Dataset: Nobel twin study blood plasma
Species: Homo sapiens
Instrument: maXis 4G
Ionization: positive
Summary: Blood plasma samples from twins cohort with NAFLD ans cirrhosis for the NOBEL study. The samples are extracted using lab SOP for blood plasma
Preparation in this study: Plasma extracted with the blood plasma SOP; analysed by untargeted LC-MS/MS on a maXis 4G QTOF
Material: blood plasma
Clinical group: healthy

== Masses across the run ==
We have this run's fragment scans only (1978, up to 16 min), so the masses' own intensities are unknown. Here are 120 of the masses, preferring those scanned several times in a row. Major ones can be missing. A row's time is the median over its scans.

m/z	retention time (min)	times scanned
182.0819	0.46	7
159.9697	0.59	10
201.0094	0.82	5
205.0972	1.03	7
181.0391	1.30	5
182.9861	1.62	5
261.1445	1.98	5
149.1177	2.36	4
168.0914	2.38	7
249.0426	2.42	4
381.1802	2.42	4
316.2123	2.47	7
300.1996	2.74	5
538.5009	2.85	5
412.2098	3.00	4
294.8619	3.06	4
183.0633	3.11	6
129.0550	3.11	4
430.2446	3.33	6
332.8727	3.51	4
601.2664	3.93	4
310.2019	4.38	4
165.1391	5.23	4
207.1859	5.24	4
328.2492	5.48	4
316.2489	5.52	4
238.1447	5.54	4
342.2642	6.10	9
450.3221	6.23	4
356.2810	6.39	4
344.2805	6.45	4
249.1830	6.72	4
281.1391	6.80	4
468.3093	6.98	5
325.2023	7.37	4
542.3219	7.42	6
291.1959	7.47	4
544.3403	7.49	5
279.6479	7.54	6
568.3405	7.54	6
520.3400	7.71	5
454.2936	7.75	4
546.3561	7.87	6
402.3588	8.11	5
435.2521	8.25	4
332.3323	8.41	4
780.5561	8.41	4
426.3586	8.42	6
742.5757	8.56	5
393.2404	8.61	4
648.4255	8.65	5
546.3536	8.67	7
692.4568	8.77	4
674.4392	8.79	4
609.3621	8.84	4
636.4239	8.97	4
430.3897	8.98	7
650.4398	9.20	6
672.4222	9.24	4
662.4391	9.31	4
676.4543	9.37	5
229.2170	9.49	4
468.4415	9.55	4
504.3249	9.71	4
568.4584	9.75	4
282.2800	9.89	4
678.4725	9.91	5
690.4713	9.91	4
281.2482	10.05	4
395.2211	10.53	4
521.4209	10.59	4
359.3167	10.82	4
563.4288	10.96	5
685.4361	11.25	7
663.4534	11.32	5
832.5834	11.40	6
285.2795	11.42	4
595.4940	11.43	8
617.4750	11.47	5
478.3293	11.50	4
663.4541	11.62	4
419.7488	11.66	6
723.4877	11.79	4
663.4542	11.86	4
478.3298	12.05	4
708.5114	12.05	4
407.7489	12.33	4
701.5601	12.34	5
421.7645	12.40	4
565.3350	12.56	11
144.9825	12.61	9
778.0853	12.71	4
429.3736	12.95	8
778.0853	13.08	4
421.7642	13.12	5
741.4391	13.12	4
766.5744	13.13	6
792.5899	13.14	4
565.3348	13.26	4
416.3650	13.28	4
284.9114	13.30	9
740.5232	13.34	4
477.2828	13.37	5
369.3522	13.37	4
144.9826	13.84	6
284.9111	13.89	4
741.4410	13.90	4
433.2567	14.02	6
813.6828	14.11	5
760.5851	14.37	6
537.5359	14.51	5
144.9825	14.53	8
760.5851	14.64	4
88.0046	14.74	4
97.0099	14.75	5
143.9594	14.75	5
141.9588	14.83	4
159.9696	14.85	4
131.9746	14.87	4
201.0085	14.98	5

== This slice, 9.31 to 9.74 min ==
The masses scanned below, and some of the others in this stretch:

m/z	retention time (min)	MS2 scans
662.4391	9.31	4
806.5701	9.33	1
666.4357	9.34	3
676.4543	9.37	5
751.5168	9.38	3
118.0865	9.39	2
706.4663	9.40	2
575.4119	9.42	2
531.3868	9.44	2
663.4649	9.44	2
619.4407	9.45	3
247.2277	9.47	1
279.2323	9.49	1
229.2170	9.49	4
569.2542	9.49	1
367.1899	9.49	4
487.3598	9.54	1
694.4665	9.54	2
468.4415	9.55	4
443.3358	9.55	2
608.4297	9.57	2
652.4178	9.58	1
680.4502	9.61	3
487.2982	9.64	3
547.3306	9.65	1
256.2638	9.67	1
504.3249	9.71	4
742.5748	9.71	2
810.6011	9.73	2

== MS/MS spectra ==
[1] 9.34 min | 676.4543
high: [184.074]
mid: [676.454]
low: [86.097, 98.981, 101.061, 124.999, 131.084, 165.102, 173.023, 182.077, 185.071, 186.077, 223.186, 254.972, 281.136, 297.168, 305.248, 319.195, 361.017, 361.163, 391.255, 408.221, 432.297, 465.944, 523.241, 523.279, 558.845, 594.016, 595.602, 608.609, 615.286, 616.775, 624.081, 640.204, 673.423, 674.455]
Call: Ion C35H67NO9P+, likely [M+H]+ of C35H66NO9P; structure open. Likely class: Glycerophospholipids. This scan alone may not settle the call.
Assigned peaks: 86.097: C5H12N+ | 184.074: C5H15NO4P+ | 676.454: C35H67NO9P+ (precursor)

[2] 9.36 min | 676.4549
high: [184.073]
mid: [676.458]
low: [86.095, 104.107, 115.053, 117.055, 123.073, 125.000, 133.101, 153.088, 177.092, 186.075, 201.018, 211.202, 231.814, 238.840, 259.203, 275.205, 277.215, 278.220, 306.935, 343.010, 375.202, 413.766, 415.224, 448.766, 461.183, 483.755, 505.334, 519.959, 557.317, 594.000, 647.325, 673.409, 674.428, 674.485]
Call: Ion C35H67NO9P+, likely [M+H]+ of C35H66NO9P; structure open. Likely class: Glycerophospholipids. This scan alone may not settle the call.
Assigned peaks: 125.000: C2H6O4P+ | 184.073: C5H15NO4P+ | 676.458: C35H67NO9P+ (precursor)

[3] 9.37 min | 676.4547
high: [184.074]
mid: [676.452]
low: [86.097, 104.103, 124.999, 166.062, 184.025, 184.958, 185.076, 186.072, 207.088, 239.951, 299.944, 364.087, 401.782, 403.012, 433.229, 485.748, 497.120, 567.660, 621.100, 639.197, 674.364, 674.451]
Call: Best ion formula, uncertain: C35H67NO9P+.
Assigned peaks: 184.074: C5H15NO4P+ | 676.452: C35H67NO9P+ (precursor)

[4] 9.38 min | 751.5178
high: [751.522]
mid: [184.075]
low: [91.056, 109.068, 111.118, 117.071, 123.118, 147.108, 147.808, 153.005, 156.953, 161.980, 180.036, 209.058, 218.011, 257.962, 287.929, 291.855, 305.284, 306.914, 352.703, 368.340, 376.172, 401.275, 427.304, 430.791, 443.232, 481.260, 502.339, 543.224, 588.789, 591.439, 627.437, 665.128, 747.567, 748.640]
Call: Low-mass fragments fit 111.118 C8H15+. No formula scored well. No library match.

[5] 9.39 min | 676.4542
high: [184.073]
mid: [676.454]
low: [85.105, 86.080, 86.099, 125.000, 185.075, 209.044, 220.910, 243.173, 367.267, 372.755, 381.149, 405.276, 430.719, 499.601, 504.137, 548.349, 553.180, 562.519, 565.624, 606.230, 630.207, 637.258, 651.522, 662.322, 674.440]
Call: Ion C35H67NO9P+, likely [M+H]+ of C35H66NO9P; structure open. Likely class: Glycerophospholipids. This scan alone may not settle the call.
Assigned peaks: 125.000: C2H6O4P+ | 184.073: C5H15NO4P+ | 676.454: C35H67NO9P+ (precursor)

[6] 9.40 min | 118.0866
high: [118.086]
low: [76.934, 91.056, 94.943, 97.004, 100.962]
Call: The ion is C5H12NO2+.

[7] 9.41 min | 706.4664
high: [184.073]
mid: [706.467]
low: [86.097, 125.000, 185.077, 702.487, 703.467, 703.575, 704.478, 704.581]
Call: The ion is C36H69NO10P+. Likely class: Glycerophospholipids.
Assigned peaks: 184.073: C5H15NO4P+ | 706.467: C36H69NO10P+ (precursor)

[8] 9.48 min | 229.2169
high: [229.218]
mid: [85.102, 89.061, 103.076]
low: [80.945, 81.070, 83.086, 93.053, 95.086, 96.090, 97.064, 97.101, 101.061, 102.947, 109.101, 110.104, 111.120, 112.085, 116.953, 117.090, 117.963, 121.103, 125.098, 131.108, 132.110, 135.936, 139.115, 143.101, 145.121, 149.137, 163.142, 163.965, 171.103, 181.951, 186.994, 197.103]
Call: Ion C14H29O2+, likely [M+H]+ of C14H28O2; structure open. Likely class: Fatty Acyls. This scan alone may not settle the call.
Candidates for C14H28O2 [M+H]+, with the chance of each: 0.07 Ethyl dodecanoate, CCCCCCCCCCCC(=O)OCC | 0.07 Myristic acid, CCCCCCCCCCCCCC(=O)O | 0.86 something else
Assigned peaks: 81.070: C6H9+ | 83.086: C6H11+ | 85.102: C6H13+ | 95.086: C7H11+ | 97.101: C7H13+ | 103.076: C5H11O2+ | 109.101: C8H13+ | 131.108: C7H15O2+ (loss of C7H14) | 229.218: C14H29O2+ (precursor)

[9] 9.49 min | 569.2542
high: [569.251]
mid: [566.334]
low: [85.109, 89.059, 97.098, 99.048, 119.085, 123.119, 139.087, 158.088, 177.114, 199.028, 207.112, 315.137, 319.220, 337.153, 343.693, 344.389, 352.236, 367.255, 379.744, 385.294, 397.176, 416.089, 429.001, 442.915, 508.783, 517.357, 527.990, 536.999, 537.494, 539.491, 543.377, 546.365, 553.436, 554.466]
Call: Low-mass fragments fit 89.059 C4H9O2+. Possible markers: 89.059 (polyethylene glycol unit). No formula scored well. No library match.

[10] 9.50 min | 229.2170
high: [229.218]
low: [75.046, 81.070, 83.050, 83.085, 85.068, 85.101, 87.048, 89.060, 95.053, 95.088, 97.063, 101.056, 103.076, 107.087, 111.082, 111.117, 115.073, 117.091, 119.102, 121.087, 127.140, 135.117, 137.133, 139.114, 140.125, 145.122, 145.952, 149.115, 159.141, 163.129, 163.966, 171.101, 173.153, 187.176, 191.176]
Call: Ion C14H29O2+, likely [M+H]+ of C14H28O2; structure open. Likely class: Fatty Acyls. This scan alone may not settle the call.
Candidates for C14H28O2 [M+H]+, with the chance of each: 0.07 Ethyl dodecanoate, CCCCCCCCCCCC(=O)OCC | 0.07 Myristic acid, CCCCCCCCCCCCCC(=O)O | 0.86 something else
Assigned peaks: 81.070: C6H9+ | 83.050: C5H7O+ | 83.085: C6H11+ | 85.101: C6H13+ | 103.076: C5H11O2+ | 111.117: C8H15+ | 117.091: C6H13O2+ | 229.218: C14H29O2+ (precursor)

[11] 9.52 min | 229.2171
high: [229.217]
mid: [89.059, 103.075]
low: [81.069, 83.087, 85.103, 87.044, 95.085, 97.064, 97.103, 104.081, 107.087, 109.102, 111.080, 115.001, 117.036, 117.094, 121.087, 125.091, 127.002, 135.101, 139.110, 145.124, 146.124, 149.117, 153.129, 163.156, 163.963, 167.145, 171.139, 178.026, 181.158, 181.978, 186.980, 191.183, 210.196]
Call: The ion is C14H29O2+.

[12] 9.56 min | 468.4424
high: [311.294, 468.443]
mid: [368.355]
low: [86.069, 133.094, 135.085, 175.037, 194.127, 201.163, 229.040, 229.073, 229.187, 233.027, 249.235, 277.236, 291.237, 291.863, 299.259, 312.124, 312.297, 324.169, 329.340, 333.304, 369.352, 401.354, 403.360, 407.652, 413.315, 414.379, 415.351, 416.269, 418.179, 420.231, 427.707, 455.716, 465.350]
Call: Best ion formula, uncertain: C29H58NO3+.
Assigned peaks: 201.163: C15H21+ | 299.259: C18H35O3+ | 311.294: C20H39O2+ | 368.355: C23H46NO2+ | 369.352: C27H45+ | 468.443: C29H58NO3+ (precursor)

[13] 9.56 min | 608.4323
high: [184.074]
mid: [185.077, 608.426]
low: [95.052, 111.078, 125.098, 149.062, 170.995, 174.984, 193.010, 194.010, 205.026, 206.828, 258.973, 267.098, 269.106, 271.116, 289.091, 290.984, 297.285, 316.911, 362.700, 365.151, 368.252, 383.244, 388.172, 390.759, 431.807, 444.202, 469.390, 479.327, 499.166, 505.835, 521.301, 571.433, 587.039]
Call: Tentatively the lipid PC 23:0 (C31H62NO8P, [M+H]+). This scan alone may not settle the call.
Assigned peaks: 184.074: C5H15NO4P+ | 205.026: C7H10O5P+ | 469.390: C28H53O5+ | 479.327: C28H48O4P+ | 608.426: C31H63NO8P+ (precursor)

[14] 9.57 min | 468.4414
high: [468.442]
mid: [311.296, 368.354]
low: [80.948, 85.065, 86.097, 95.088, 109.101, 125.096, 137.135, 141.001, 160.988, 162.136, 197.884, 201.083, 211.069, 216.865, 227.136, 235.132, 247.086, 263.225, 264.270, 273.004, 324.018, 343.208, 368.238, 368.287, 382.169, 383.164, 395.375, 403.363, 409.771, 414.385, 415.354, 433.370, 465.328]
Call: Best ion formula, uncertain: C29H58NO3+.
Candidates, with the chance of each: 0.13 CCCCCCCCCCCCCCCCCC(=O)OCCN1C(C)(C)CC(O)CC1(C)C as [M+H]+ | 0.04 CC(C)CCCC(C)C1CCC2C1CCC(C1(C)CCC(OC(C)(C)C)CC1O)C2CO as [M+NH4]+ | 0.83 something else
Assigned peaks: 85.065: C5H9O+ | 86.097: C5H12N+ | 109.101: C8H13+ | 125.096: C8H13O+ | 264.270: C18H34N+ | 311.296: C20H39O2+ | 368.354: C23H46NO2+ | 414.385: C29H50O+• | 468.442: C29H58NO3+ (precursor)

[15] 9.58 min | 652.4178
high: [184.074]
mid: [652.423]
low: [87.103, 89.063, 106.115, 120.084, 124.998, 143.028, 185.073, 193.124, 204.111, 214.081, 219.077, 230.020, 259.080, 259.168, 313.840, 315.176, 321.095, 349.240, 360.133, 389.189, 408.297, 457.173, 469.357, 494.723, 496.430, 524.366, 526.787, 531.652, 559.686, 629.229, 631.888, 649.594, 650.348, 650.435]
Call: Ion C32H63NO10P+, likely [M+H]+ of C32H62NO10P; structure open. Likely class: Glycerophospholipids.
Assigned peaks: 184.074: C5H15NO4P+ | 652.423: C32H63NO10P+ (precursor)

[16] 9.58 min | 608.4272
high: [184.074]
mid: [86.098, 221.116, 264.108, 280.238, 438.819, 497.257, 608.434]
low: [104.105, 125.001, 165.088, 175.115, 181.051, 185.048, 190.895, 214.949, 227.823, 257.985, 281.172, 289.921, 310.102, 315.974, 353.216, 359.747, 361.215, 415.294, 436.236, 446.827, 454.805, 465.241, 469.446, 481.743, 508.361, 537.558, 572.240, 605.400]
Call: Probably PC 23:0, C31H62NO8P, as [M+H]+.

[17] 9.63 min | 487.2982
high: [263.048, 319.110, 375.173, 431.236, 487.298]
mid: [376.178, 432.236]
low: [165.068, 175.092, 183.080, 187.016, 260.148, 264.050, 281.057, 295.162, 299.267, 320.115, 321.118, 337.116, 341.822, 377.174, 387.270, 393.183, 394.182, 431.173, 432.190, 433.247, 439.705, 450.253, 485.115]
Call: [M+H]+ of C29H43O4P; best candidate, uncertain: CC(C)(C)c1cc2c(c(C(C)(C)C)c1)OP(=O)(O)Oc1c(cc(C(C)(C)C)cc1C(C)(C)C)C2. Likely class: Organic phosphoric acids and derivatives.
Candidates for C29H43O4P [M+H]+, with the chance of each: 0.56 CC(C)(C)c1cc2c(c(C(C)(C)C)c1)OP(=O)(O)Oc1c(cc(C(C)(C)C)cc1C(C)(C)C)C2 | 0.03 COP1(=O)Oc2c(cc(C(C)(C)C)cc2C(C)(C)C)-c2cc(C(C)(C)C)cc(C(C)(C)C)c2O1 | 0.03 CC(C)(C)c1cc(C(C)(C)C)c2cc1Cc1cc(c(C(C)(C)C)cc1C(C)(C)C)OP(=O)(O)O2 | 0.38 something else
Assigned peaks: 165.068: C6H14O3P+ | 263.048: C13H12O4P+ | 319.110: C17H20O4P+ | 375.173: C21H28O4P+ | 431.236: C25H36O4P+ (loss of C4H8) | 487.298: C29H44O4P+ (precursor)

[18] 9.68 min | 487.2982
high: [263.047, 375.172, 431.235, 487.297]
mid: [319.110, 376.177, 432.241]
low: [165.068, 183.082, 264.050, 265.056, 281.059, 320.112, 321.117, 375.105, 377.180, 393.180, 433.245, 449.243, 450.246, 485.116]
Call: [M+H]+ of C29H43O4P; best candidate, uncertain: CC(C)(C)c1cc2c(c(C(C)(C)C)c1)OP(=O)(O)Oc1c(cc(C(C)(C)C)cc1C(C)(C)C)C2. Likely class: Organic phosphoric acids and derivatives.
Candidates for C29H43O4P [M+H]+, with the chance of each: 0.56 CC(C)(C)c1cc2c(c(C(C)(C)C)c1)OP(=O)(O)Oc1c(cc(C(C)(C)C)cc1C(C)(C)C)C2 | 0.03 COP1(=O)Oc2c(cc(C(C)(C)C)cc2C(C)(C)C)-c2cc(C(C)(C)C)cc(C(C)(C)C)c2O1 | 0.03 CC(C)(C)c1cc(C(C)(C)C)c2cc1Cc1cc(c(C(C)(C)C)cc1C(C)(C)C)OP(=O)(O)O2 | 0.38 something else
Assigned peaks: 183.082: C13H11O+ | 263.047: C13H12O4P+ | 319.110: C17H20O4P+ | 375.172: C21H28O4P+ | 431.235: C25H36O4P+ (loss of C4H8) | 487.297: C29H44O4P+ (precursor)

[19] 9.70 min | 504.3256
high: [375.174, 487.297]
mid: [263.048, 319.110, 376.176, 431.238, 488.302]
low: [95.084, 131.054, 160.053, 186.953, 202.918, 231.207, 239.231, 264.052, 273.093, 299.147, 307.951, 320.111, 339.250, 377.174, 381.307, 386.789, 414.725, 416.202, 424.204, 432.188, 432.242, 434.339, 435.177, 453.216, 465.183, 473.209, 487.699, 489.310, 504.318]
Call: Comes out with scan 17, and the two masses fit one molecule, C29H43O4P, as [M+H]+ there and [M+NH4]+ here. The ion is then C29H47NO4P+.
Assigned peaks: 263.048: C13H12O4P+ | 319.110: C17H20O4P+ | 375.174: C21H28O4P+ | 431.238: C25H36O4P+ (loss of C4H11N) | 487.297: C29H44O4P+ (loss of NH3)

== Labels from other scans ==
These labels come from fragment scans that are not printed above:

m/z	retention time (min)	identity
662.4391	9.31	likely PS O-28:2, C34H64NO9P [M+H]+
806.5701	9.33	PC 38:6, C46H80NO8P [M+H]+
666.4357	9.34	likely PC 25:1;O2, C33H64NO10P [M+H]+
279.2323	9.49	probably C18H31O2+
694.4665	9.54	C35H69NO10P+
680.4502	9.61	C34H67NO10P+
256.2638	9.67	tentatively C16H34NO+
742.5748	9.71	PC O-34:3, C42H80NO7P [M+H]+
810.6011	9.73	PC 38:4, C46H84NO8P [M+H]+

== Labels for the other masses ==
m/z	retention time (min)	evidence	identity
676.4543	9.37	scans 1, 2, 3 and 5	probably C35H66NO9P [M+H]+
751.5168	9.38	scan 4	not assigned
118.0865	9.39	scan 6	probably C5H12NO2+
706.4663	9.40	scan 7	C36H69NO10P+
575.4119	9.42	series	probably a PEG-type polymer or detergent, in a series with steps of C2H4O
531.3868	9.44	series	probably a PEG-type polymer or detergent, in a series with steps of C2H4O
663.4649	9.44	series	probably a PEG-type polymer or detergent, in a series with steps of C2H4O
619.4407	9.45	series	probably a PEG-type polymer or detergent, in a series with steps of C2H4O
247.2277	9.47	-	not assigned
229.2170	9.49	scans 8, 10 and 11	probably C14H28O2 [M+H]+
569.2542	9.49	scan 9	not assigned
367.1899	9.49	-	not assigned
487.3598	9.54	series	probably a PEG-type polymer or detergent, in a series with steps of C2H4O
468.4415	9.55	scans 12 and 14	tentatively C29H58NO3+
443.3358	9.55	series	probably a PEG-type polymer or detergent, in a series with steps of C2H4O
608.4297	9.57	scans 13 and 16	likely PC 23:0, C31H62NO8P [M+H]+
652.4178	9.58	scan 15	probably C32H62NO10P [M+H]+
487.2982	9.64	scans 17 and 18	tentatively CC(C)(C)c1cc2c(c(C(C)(C)C)c1)OP(=O)(O)Oc1c(cc(C(C)(C)C)cc1C(C)(C)C)C2, C29H43O4P [M+H]+, usually a lab contaminant
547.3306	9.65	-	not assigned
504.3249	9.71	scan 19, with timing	probably [M+NH4]+ of the molecule that gives 487.2982 (C29H43O4P), usually a lab contaminant

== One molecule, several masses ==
- At 9.64 min, 2 masses probably come from one molecule, tentatively CC(C)(C)c1cc2c(c(C(C)(C)C)c1)OP(=O)(O)Oc1c(cc(C(C)(C)C)cc1C(C)(C)C)C2 (C29H43O4P), usually a lab contaminant: 487.2982 [M+H]+ and 504.3249 [M+NH4]+.